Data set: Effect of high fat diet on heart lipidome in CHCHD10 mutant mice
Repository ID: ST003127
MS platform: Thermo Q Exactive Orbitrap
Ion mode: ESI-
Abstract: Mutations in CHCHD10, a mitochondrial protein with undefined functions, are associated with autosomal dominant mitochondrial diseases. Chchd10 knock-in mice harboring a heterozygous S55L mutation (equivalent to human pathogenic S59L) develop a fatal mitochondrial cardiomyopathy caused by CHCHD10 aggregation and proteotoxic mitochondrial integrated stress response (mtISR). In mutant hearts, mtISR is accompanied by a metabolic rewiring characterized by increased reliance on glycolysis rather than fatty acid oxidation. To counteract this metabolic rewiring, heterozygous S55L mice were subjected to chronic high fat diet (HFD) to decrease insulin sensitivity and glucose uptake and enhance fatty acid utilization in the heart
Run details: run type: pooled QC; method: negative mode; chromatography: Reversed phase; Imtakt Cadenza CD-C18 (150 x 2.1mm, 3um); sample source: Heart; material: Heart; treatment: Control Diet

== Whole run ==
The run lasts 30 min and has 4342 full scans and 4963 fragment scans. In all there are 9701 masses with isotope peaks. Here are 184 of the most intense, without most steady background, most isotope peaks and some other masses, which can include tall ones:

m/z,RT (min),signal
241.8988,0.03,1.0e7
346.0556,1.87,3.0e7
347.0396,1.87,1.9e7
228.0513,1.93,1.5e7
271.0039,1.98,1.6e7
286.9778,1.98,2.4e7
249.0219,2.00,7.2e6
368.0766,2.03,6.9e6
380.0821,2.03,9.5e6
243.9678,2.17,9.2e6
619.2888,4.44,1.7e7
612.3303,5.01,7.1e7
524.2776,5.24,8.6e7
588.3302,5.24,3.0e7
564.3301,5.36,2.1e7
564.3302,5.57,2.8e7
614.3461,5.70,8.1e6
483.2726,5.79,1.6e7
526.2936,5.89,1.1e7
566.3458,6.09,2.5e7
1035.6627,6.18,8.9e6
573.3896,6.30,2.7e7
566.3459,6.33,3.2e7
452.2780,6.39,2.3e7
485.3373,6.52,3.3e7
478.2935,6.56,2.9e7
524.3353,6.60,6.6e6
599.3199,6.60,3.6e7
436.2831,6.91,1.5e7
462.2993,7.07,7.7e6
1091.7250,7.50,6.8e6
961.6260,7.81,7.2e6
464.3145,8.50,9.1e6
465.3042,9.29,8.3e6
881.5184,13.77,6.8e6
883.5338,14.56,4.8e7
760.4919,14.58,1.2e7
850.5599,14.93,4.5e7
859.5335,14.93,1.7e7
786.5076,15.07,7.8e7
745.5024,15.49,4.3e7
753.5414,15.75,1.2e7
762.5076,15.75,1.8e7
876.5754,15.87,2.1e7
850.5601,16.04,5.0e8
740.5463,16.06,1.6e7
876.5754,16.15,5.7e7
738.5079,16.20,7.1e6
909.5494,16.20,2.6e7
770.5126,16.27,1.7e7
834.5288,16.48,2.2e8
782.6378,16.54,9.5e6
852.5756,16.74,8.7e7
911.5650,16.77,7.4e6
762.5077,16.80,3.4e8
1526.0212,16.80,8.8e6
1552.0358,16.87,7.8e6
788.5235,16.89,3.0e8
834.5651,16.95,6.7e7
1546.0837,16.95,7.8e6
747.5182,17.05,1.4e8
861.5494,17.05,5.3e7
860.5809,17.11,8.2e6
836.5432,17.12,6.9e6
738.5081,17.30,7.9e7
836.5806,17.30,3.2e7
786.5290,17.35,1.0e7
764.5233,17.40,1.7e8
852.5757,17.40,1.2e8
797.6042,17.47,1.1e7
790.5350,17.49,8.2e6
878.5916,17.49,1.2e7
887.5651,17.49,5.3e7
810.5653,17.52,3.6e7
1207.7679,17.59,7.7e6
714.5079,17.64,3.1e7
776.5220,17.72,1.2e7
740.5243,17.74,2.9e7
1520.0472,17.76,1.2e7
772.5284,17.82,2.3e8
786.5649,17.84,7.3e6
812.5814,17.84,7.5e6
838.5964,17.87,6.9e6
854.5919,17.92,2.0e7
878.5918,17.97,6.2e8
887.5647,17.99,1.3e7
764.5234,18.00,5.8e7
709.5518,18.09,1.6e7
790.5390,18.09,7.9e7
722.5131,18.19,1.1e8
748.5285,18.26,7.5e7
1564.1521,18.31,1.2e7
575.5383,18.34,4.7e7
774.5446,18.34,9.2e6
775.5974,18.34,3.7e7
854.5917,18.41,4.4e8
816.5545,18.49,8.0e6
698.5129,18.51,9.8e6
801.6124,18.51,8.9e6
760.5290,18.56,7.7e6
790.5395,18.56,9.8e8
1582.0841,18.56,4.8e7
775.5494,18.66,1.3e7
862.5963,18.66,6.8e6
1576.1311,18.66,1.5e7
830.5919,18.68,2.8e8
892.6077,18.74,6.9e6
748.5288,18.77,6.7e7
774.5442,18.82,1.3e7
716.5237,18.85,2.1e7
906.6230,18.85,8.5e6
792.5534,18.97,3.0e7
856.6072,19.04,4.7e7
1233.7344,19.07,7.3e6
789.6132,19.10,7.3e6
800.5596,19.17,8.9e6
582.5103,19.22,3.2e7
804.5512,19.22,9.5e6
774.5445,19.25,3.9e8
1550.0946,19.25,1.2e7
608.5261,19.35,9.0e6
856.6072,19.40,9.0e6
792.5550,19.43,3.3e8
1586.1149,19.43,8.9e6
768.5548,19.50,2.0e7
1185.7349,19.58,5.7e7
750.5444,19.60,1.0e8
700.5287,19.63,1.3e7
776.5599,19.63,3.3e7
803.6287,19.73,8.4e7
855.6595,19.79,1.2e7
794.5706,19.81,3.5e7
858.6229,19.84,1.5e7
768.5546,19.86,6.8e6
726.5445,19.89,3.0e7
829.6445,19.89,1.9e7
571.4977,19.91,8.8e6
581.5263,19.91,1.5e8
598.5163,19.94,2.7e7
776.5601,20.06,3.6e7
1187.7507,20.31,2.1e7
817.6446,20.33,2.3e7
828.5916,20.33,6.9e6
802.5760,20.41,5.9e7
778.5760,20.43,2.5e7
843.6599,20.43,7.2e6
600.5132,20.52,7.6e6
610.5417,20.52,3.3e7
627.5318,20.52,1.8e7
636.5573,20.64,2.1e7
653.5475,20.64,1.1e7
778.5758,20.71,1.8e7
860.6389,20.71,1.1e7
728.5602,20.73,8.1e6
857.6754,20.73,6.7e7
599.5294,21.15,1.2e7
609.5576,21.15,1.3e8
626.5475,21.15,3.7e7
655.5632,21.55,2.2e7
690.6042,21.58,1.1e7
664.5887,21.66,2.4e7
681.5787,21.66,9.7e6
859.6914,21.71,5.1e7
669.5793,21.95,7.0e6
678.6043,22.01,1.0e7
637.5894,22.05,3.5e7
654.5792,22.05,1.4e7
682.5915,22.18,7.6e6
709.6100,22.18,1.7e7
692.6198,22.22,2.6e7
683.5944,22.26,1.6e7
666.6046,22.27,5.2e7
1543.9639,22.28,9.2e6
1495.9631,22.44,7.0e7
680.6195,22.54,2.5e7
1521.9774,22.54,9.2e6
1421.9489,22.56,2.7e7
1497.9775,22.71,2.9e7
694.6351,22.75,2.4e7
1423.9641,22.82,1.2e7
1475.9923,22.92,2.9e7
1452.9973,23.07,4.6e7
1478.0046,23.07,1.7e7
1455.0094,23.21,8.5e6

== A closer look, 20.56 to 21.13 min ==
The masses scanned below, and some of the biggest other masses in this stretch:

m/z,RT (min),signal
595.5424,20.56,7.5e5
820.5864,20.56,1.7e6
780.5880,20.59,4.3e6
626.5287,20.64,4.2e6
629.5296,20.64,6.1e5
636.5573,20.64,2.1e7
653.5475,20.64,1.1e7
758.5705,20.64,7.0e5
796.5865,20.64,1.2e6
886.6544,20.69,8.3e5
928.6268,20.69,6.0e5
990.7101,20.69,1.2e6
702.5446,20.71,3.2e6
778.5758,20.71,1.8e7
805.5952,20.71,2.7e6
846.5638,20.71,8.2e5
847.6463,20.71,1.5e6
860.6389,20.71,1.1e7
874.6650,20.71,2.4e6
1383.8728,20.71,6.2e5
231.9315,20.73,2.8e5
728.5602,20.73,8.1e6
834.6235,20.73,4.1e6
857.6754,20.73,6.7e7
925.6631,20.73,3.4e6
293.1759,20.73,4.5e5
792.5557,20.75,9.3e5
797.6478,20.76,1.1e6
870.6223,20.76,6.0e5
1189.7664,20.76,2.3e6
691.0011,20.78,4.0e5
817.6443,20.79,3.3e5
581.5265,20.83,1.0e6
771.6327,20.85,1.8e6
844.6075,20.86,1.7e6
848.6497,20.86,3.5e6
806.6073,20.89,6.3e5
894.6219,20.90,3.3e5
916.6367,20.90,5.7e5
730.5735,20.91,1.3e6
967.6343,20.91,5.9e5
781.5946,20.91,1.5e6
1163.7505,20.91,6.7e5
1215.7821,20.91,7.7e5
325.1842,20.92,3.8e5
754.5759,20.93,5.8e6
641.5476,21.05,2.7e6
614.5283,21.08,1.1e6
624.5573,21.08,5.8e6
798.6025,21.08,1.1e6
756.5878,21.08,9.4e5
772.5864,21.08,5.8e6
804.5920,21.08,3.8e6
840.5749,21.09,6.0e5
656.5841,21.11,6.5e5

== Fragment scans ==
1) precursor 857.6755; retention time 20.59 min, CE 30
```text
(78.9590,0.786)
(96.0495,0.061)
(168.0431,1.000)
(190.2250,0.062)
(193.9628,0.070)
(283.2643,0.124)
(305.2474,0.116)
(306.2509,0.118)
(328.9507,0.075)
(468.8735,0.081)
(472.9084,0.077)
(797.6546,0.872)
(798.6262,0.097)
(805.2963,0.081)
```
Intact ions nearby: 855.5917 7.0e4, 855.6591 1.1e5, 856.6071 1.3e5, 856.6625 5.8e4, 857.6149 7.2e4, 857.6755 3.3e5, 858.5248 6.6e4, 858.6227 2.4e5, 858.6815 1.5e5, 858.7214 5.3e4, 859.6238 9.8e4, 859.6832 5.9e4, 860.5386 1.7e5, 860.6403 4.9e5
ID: SM 42:2;O2, C47H93N2O6P, [M+HCOO]-; sphingomyelin by its class-specific fragments.
Assigned peaks: 797.6546 = C46H90N2O6P- (C2H4O2 lost); 283.2643 = C18H35O2-; 168.0431 = C4H11NO4P-; 78.9590 = O3P-

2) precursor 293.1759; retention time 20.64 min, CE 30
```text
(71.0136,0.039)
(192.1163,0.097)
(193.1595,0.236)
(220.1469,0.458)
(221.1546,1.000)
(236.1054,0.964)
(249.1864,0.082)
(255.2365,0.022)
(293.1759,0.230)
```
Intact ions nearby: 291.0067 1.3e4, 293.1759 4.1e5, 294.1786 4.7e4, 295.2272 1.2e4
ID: [M-H]- of C17H26O4; probably CC(C)(C)C1=CC(O)(CCC(=O)O)C=C(C(C)(C)C)C1=O or a near isomer. (p = 0.82).
Assigned peaks: 293.1759 = precursor; 249.1864 = C16H25O2- (CO2 lost); 236.1054 = C13H16O4-•; 221.1546 = C14H21O2- (C3H4O2 lost); 220.1469 = C14H20O2-•; 193.1595 = C13H21O-
Chance of each structure for C17H26O4 [M-H]-: CC(C)(C)C1=CC(O)(CCC(=O)O)C=C(C(C)(C)C)C1=O (0.46); other (0.54)

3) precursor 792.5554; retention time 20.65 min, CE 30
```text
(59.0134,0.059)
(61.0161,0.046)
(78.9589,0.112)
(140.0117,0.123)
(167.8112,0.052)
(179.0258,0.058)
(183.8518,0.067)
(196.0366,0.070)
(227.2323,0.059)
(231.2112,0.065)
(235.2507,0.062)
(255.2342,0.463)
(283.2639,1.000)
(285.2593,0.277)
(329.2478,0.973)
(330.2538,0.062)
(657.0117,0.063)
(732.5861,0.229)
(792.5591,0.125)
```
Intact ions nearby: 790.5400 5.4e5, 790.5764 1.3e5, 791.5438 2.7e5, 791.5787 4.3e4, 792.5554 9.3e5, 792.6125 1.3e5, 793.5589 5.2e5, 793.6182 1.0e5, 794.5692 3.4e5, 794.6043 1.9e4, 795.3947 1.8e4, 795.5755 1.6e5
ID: Fragments are those of a phosphatidylethanolamine. Mass fits PE 18:0_22:5, C45H80NO8P, as [M-H]-.
Assigned peaks: 792.5591 = precursor; 329.2478 = C22H33O2-; 285.2593 = C21H33-; 283.2639 = C18H35O2-; 231.2112 = C17H27-; 140.0117 = C2H7NO4P-; 78.9589 = O3P-; 59.0134 = C2H3O2-

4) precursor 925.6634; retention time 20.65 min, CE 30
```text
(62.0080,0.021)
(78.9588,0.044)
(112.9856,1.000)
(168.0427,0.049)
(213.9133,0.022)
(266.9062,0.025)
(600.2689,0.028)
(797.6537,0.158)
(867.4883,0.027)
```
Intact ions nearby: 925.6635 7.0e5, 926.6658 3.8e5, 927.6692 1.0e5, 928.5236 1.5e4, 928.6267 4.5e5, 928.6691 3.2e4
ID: Comes out with scan 1, and together they fit one molecule, C47H93N2O6P, as [M+HCOO]- there and [M+HCOO+HCOONa]- here. So this ion is probably C49H95N2NaO10P-.
Assigned peaks: 112.9856 = C2H2NaO4-; 78.9588 = O3P-

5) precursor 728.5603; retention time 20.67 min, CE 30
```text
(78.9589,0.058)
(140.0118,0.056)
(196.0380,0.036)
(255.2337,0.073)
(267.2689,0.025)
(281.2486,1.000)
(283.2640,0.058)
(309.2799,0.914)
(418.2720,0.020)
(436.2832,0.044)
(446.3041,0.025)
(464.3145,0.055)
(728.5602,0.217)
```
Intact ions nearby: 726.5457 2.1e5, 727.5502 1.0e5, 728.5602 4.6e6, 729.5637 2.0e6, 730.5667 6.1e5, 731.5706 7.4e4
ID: The ion is C41H79NO7P-. (p = 1.00).
Assigned peaks: 728.5602 = precursor; 464.3145 = C23H47NO6P-; 436.2832 = C21H43NO6P-; 309.2799 = C20H37O2-; 283.2640 = C18H35O2-; 281.2486 = C18H33O2-; 255.2337 = C16H31O2-; 140.0118 = C2H7NO4P-; 78.9589 = O3P-

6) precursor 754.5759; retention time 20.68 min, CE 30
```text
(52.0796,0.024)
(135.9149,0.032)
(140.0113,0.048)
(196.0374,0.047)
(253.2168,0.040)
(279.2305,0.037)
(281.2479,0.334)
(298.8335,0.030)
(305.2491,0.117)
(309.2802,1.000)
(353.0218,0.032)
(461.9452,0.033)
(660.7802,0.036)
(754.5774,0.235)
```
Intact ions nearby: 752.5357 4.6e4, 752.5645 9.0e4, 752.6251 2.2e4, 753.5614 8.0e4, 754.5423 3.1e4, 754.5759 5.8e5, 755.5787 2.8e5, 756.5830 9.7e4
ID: The ion is C43H81NO7P-. (p = 0.99). Class: Glycerophospholipids.
Assigned peaks: 754.5774 = precursor; 309.2802 = C20H37O2-; 305.2491 = C20H33O2-; 281.2479 = C18H33O2-; 253.2168 = C16H29O2-; 196.0374 = C5H11NO5P-; 140.0113 = C2H7NO4P-

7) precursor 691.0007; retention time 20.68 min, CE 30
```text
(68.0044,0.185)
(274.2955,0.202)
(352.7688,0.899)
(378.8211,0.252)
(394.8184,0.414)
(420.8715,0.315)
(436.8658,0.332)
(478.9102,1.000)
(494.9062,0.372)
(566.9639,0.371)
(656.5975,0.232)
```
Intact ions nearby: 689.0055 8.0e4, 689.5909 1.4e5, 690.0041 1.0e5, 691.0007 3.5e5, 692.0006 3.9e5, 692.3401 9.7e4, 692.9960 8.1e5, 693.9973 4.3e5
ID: Likely inorganic or metal-containing ion. (p = 0.80)

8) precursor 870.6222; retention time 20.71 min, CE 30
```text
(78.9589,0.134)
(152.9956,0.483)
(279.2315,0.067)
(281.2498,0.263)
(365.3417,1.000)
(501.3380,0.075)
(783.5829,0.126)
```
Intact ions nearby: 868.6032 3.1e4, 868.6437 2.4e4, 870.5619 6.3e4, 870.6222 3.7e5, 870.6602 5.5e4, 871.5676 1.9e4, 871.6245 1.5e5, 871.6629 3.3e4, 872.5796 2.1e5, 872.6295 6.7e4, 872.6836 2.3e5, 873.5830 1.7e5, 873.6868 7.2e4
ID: Ion C48H89NO10P-, likely [M-H]- of C48H90NO10P; structure open. (p = 0.89). Class: Glycerophospholipids.
Assigned peaks: 365.3417 = C24H45O2-; 152.9956 = C3H6O5P-; 78.9589 = O3P-

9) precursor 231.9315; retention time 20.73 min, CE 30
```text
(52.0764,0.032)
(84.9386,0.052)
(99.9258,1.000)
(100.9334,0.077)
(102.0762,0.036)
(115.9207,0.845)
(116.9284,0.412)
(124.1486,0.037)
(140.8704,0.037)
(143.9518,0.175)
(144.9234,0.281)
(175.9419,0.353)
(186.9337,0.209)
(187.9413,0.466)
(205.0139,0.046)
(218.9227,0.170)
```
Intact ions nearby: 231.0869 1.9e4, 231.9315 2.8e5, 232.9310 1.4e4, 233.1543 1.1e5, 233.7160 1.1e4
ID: Likely inorganic or metal-containing ion. (p = 0.80)

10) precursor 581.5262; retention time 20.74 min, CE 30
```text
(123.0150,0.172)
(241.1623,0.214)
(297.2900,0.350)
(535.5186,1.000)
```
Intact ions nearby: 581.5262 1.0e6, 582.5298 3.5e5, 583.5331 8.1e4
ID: The ion is C35H69N2O4-.

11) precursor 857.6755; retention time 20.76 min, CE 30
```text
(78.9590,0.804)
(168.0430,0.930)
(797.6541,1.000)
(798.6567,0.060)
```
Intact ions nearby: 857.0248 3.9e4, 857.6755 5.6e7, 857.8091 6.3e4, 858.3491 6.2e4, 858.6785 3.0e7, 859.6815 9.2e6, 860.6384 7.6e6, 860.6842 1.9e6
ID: Fragments are those of a sphingomyelin. Mass fits SM 42:2;O2, C47H93N2O6P, as [M+HCOO]-.
Assigned peaks: 797.6541 = C46H90N2O6P- (C2H4O2 lost); 168.0430 = C4H11NO4P-; 78.9590 = O3P-

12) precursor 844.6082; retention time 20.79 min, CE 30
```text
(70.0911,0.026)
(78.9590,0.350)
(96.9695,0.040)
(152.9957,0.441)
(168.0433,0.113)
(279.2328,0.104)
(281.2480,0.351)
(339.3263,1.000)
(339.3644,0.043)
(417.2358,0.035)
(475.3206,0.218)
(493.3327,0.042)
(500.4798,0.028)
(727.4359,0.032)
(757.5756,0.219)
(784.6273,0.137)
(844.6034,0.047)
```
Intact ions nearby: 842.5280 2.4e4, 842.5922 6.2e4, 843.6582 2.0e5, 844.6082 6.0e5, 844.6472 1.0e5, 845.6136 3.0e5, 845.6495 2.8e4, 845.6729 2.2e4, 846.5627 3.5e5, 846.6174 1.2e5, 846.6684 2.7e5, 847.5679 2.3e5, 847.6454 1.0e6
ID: Fragments are those of a phosphatidylserine. Mass fits PS 18:1_22:0, C46H88NO10P, as [M-H]-.
Assigned peaks: 844.6034 = precursor; 757.5756 = C43H82O8P- (C3H5NO2 lost); 475.3206 = C25H48O6P-; 339.3263 = C22H43O2-; 281.2480 = C18H33O2-; 279.2328 = C18H31O2-; 168.0433 = C4H11NO4P-; 152.9957 = C3H6O5P-; 78.9590 = O3P-

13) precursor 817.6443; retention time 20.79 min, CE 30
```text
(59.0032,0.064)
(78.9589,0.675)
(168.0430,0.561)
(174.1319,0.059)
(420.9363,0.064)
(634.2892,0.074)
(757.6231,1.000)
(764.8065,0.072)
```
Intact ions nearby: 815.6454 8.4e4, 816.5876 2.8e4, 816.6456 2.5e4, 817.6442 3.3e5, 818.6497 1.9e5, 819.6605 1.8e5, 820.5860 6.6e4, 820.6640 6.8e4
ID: Fragments are those of a sphingomyelin. Mass fits SM 39:1;O2, C44H89N2O6P, as [M+HCOO]-. Sum composition; the individual chains are not resolved.
Assigned peaks: 757.6231 = C43H86N2O6P- (C2H4O2 lost); 168.0430 = C4H11NO4P-; 78.9589 = O3P-

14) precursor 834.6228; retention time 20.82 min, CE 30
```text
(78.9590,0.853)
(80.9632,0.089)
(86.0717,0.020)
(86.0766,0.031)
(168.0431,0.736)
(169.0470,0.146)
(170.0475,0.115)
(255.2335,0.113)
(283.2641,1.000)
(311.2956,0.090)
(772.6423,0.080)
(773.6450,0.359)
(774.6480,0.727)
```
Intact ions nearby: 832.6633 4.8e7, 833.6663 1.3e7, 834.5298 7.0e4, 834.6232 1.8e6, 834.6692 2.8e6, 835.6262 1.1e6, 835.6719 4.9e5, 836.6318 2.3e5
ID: Probably PC 36:0, C44H88NO8P, as [M+HCOO]-. (p = 0.79) The spectrum may be mixed.
Assigned peaks: 311.2956 = C20H39O2-; 283.2641 = C18H35O2-; 255.2335 = C16H31O2-; 168.0431 = C4H11NO4P-; 78.9590 = O3P-

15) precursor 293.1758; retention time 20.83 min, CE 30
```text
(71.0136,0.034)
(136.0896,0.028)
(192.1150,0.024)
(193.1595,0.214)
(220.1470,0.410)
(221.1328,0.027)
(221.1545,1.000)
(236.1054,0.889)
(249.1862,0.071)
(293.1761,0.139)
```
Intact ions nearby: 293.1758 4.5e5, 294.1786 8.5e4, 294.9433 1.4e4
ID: [M-H]- of C17H26O4; probably CC(C)(C)C1=CC(O)(CCC(=O)O)C=C(C(C)(C)C)C1=O or a near isomer. (p = 0.82). Class: Prenol lipids.
Assigned peaks: 293.1761 = precursor; 249.1862 = C16H25O2- (CO2 lost); 236.1054 = C13H16O4-•; 221.1545 = C14H21O2- (C3H4O2 lost); 220.1470 = C14H20O2-•; 193.1595 = C13H21O-
Chance of each structure for C17H26O4 [M-H]-: CC(C)(C)C1=CC(O)(CCC(=O)O)C=C(C(C)(C)C)C1=O (0.46); other (0.54)

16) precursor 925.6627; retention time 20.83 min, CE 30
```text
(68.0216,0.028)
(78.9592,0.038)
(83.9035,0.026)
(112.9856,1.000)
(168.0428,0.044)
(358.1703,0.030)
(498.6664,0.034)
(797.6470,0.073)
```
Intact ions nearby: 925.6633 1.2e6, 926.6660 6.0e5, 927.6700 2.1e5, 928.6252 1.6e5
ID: This mass peaks at the same time as that of scan 1, and together they fit one molecule, C47H93N2O6P, as [M+HCOO]- there and [M+HCOO+HCOONa]- here. The ion is then C49H95N2NaO10P-.
Assigned peaks: 112.9856 = C2H2NaO4-

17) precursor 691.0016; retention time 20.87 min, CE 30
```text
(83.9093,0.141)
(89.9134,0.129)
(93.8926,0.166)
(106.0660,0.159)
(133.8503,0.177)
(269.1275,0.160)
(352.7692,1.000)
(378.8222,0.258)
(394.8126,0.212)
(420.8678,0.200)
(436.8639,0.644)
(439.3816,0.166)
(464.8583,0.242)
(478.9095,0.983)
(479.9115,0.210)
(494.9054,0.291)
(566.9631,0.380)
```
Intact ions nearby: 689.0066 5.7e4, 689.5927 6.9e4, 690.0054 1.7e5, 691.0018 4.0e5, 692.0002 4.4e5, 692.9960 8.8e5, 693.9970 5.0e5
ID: Likely inorganic or metal-containing ion. (p = 0.80)

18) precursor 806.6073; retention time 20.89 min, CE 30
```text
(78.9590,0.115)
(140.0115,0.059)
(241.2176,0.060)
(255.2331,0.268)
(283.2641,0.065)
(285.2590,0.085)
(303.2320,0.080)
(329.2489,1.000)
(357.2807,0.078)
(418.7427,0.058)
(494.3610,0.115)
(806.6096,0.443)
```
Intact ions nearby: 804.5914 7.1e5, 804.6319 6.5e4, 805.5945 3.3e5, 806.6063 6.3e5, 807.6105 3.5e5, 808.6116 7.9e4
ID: Ion C47H85NO7P-, likely [M-H]- of C47H86NO7P; structure open. (p = 0.95).
Assigned peaks: 806.6096 = precursor; 494.3610 = C25H53NO6P-; 357.2807 = C24H37O2-; 329.2489 = C22H33O2-; 303.2320 = C20H31O2-; 285.2590 = C21H33-; 283.2641 = C18H35O2-; 255.2331 = C16H31O2-; 241.2176 = C15H29O2-; 140.0115 = C2H7NO4P-; 78.9590 = O3P-

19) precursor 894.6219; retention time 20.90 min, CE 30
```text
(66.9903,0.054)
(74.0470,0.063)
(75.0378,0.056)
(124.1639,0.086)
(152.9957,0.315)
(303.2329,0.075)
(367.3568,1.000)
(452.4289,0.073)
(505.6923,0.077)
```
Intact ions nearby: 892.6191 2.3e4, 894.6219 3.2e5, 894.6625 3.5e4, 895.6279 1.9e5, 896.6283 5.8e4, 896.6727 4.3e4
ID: Best ion formula, uncertain: C50H89NO10P-.

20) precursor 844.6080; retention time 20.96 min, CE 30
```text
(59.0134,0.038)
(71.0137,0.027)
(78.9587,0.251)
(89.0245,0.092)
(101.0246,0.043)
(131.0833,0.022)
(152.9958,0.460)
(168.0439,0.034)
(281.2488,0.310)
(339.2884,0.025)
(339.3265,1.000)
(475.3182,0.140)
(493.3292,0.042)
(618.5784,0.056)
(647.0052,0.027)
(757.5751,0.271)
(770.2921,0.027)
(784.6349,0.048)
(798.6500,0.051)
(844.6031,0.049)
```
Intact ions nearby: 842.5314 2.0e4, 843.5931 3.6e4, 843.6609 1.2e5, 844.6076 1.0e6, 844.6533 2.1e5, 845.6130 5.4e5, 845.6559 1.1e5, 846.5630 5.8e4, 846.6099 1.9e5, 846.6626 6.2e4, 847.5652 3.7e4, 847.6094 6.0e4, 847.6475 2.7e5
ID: [M-H]- of PS 18:1_22:0, C46H88NO10P (rule-based lipid annotation).
Assigned peaks: 844.6031 = precursor; 757.5751 = C43H82O8P- (C3H5NO2 lost); 493.3292 = C25H50O7P-; 475.3182 = C25H48O6P-; 339.3265 = C22H43O2-; 281.2488 = C18H33O2-; 152.9958 = C3H6O5P-; 101.0246 = C4H5O3-; 89.0245 = C3H5O3-; 78.9587 = O3P-

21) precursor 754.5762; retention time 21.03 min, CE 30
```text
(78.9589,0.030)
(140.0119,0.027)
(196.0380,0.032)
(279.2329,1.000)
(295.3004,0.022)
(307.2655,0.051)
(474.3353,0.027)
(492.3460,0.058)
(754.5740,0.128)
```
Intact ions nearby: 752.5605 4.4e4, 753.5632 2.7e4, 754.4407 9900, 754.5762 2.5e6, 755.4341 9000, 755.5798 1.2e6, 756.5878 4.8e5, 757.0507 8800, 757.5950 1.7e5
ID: Lipid PE O-38:3 (C43H82NO7P, [M-H]-); chains and positions are not fixed. (p = 0.91).
Assigned peaks: 754.5740 = precursor; 492.3460 = C25H51NO6P-; 279.2329 = C18H31O2-

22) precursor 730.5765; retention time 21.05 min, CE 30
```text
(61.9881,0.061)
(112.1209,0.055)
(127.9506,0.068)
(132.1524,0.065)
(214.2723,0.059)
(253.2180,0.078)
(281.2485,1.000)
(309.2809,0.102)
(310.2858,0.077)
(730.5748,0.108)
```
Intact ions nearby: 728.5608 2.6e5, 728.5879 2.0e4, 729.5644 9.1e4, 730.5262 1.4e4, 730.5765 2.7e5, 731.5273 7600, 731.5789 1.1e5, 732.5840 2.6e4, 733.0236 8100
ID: Ion C41H81NO7P-, likely [M-H]- of C41H82NO7P; structure open. (p = 0.83).
Assigned peaks: 730.5748 = precursor; 281.2485 = C18H33O2-; 253.2180 = C16H29O2-

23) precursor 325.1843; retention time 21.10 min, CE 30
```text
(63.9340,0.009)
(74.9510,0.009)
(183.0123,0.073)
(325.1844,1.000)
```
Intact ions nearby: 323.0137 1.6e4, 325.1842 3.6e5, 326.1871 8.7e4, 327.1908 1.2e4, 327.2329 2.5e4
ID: Ion C18H29O3S-, likely [M-H]- of C18H30O3S; structure open. (p = 0.77).
Assigned peaks: 325.1844 = precursor; 183.0123 = C8H7O3S-

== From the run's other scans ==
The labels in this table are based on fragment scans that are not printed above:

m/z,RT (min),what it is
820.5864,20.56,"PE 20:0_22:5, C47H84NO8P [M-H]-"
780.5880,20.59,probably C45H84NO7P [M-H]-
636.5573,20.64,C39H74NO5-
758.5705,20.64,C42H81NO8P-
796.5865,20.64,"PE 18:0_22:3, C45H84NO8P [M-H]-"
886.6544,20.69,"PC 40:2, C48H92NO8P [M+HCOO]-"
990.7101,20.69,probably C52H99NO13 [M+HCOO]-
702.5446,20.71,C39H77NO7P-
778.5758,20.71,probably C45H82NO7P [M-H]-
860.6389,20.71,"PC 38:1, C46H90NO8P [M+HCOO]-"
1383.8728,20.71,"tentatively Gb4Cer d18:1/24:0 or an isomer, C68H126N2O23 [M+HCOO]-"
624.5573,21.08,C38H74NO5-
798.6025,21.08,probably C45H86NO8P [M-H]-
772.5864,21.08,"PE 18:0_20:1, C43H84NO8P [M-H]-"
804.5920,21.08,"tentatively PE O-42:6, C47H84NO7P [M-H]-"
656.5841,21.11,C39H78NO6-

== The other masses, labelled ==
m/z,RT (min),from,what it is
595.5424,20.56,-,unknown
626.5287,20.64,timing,probably [M+Cl]- of the molecule that gives 636.5573 (C38H73NO3)
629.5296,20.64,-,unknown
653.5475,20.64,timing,probably [M+NO3]- of the molecule that gives 636.5573 (C38H73NO3)
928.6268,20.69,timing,probably [M+HCOO+HCOONa]- of the molecule that gives 860.6389 (PC 38:1)
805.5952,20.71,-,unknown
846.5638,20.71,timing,probably [M-H+HCOONa]- of the molecule that gives 778.5758 (C45H82NO7P)
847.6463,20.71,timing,probably [M+Cl]- of the molecule that gives 857.6754 (SM 42:2;O2)
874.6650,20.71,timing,probably [M+NO3]- of the molecule that gives 857.6754 (SM 42:2;O2)
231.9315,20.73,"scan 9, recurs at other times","probably an inorganic or metal-containing ion (perhaps background, or a peak's tail)"
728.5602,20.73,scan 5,C41H79NO7P-
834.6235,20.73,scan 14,"likely PC 36:0, C44H88NO8P [M+HCOO]- (the spectrum may be mixed)"
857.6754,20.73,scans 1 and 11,"SM 42:2;O2, C47H93N2O6P [M+HCOO]-"
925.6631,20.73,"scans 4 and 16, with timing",probably [M+HCOO+HCOONa]- of the molecule that gives 857.6754 (SM 42:2;O2)
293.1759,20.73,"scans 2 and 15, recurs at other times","likely CC(C)(C)C1=CC(O)(CCC(=O)O)C=C(C(C)(C)C)C1=O or an isomer, C17H26O4 [M-H]-, usually a lab contaminant (perhaps background, or a peak's tail)"
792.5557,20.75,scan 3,"PE 18:0_22:5, C45H80NO8P [M-H]-"
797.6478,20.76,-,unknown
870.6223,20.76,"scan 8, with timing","probably C48H90NO10P [M-H]-, though it may just be [M-H+CH3COONa]- of the molecule that gives 834.6235 (likely PC 36:0)"
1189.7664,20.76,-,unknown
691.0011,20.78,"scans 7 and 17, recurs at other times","probably an inorganic or metal-containing ion (perhaps background, or a peak's tail)"
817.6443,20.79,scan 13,"SM 39:1;O2, C44H89N2O6P [M+HCOO]-"
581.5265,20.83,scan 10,probably C35H69N2O4-
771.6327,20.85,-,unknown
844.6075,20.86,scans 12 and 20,"PS 18:1_22:0, C46H88NO10P [M-H]-"
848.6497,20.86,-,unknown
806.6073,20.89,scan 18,probably C47H86NO7P [M-H]-
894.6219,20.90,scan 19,tentatively C50H89NO10P-
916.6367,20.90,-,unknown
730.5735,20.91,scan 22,probably C41H82NO7P [M-H]-
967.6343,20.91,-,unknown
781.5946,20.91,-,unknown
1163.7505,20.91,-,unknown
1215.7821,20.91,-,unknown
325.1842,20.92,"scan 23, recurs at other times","probably C18H30O3S [M-H]- (perhaps background, or a peak's tail)"
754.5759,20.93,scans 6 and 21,"PE O-38:3, C43H82NO7P [M-H]-"
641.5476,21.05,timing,probably [M+NO3]- of the molecule that gives 624.5573 (C37H73NO3)
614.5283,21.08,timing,probably [M+Cl]- of the molecule that gives 624.5573 (C37H73NO3)
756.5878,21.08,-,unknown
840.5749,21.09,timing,probably [M-H+HCOONa]- of the molecule that gives 772.5864 (PE 18:0_20:1)

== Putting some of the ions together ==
- At 20.64 min, 3 masses probably come from one molecule, C38H73NO3: 636.5573 [M+HCOO]-, 626.5287 [M+Cl]- and 653.5475 [M+NO3]-.
- At 20.71 min, 2 masses probably come from one molecule, PC 38:1 (C46H90NO8P): 860.6389 [M+HCOO]- and 928.6268 [M+HCOO+HCOONa]-.
- At 20.71 min, 2 masses probably come from one molecule, C45H82NO7P: 778.5758 [M-H]- and 846.5638 [M-H+HCOONa]-.
- At 20.73 min, 4 masses probably come from one molecule, SM 42:2;O2 (C47H93N2O6P): 857.6754 [M+HCOO]-, 847.6463 [M+Cl]-, 874.6650 [M+NO3]- and 925.6631 [M+HCOO+HCOONa]-.
- At 21.08 min, 3 masses probably come from one molecule, C37H73NO3: 624.5573 [M+HCOO]-, 614.5283 [M+Cl]- and 641.5476 [M+NO3]-.
- At 21.08 min, 2 masses probably come from one molecule, PE 18:0_20:1 (C43H84NO8P): 772.5864 [M-H]- and 840.5749 [M-H+HCOONa]-.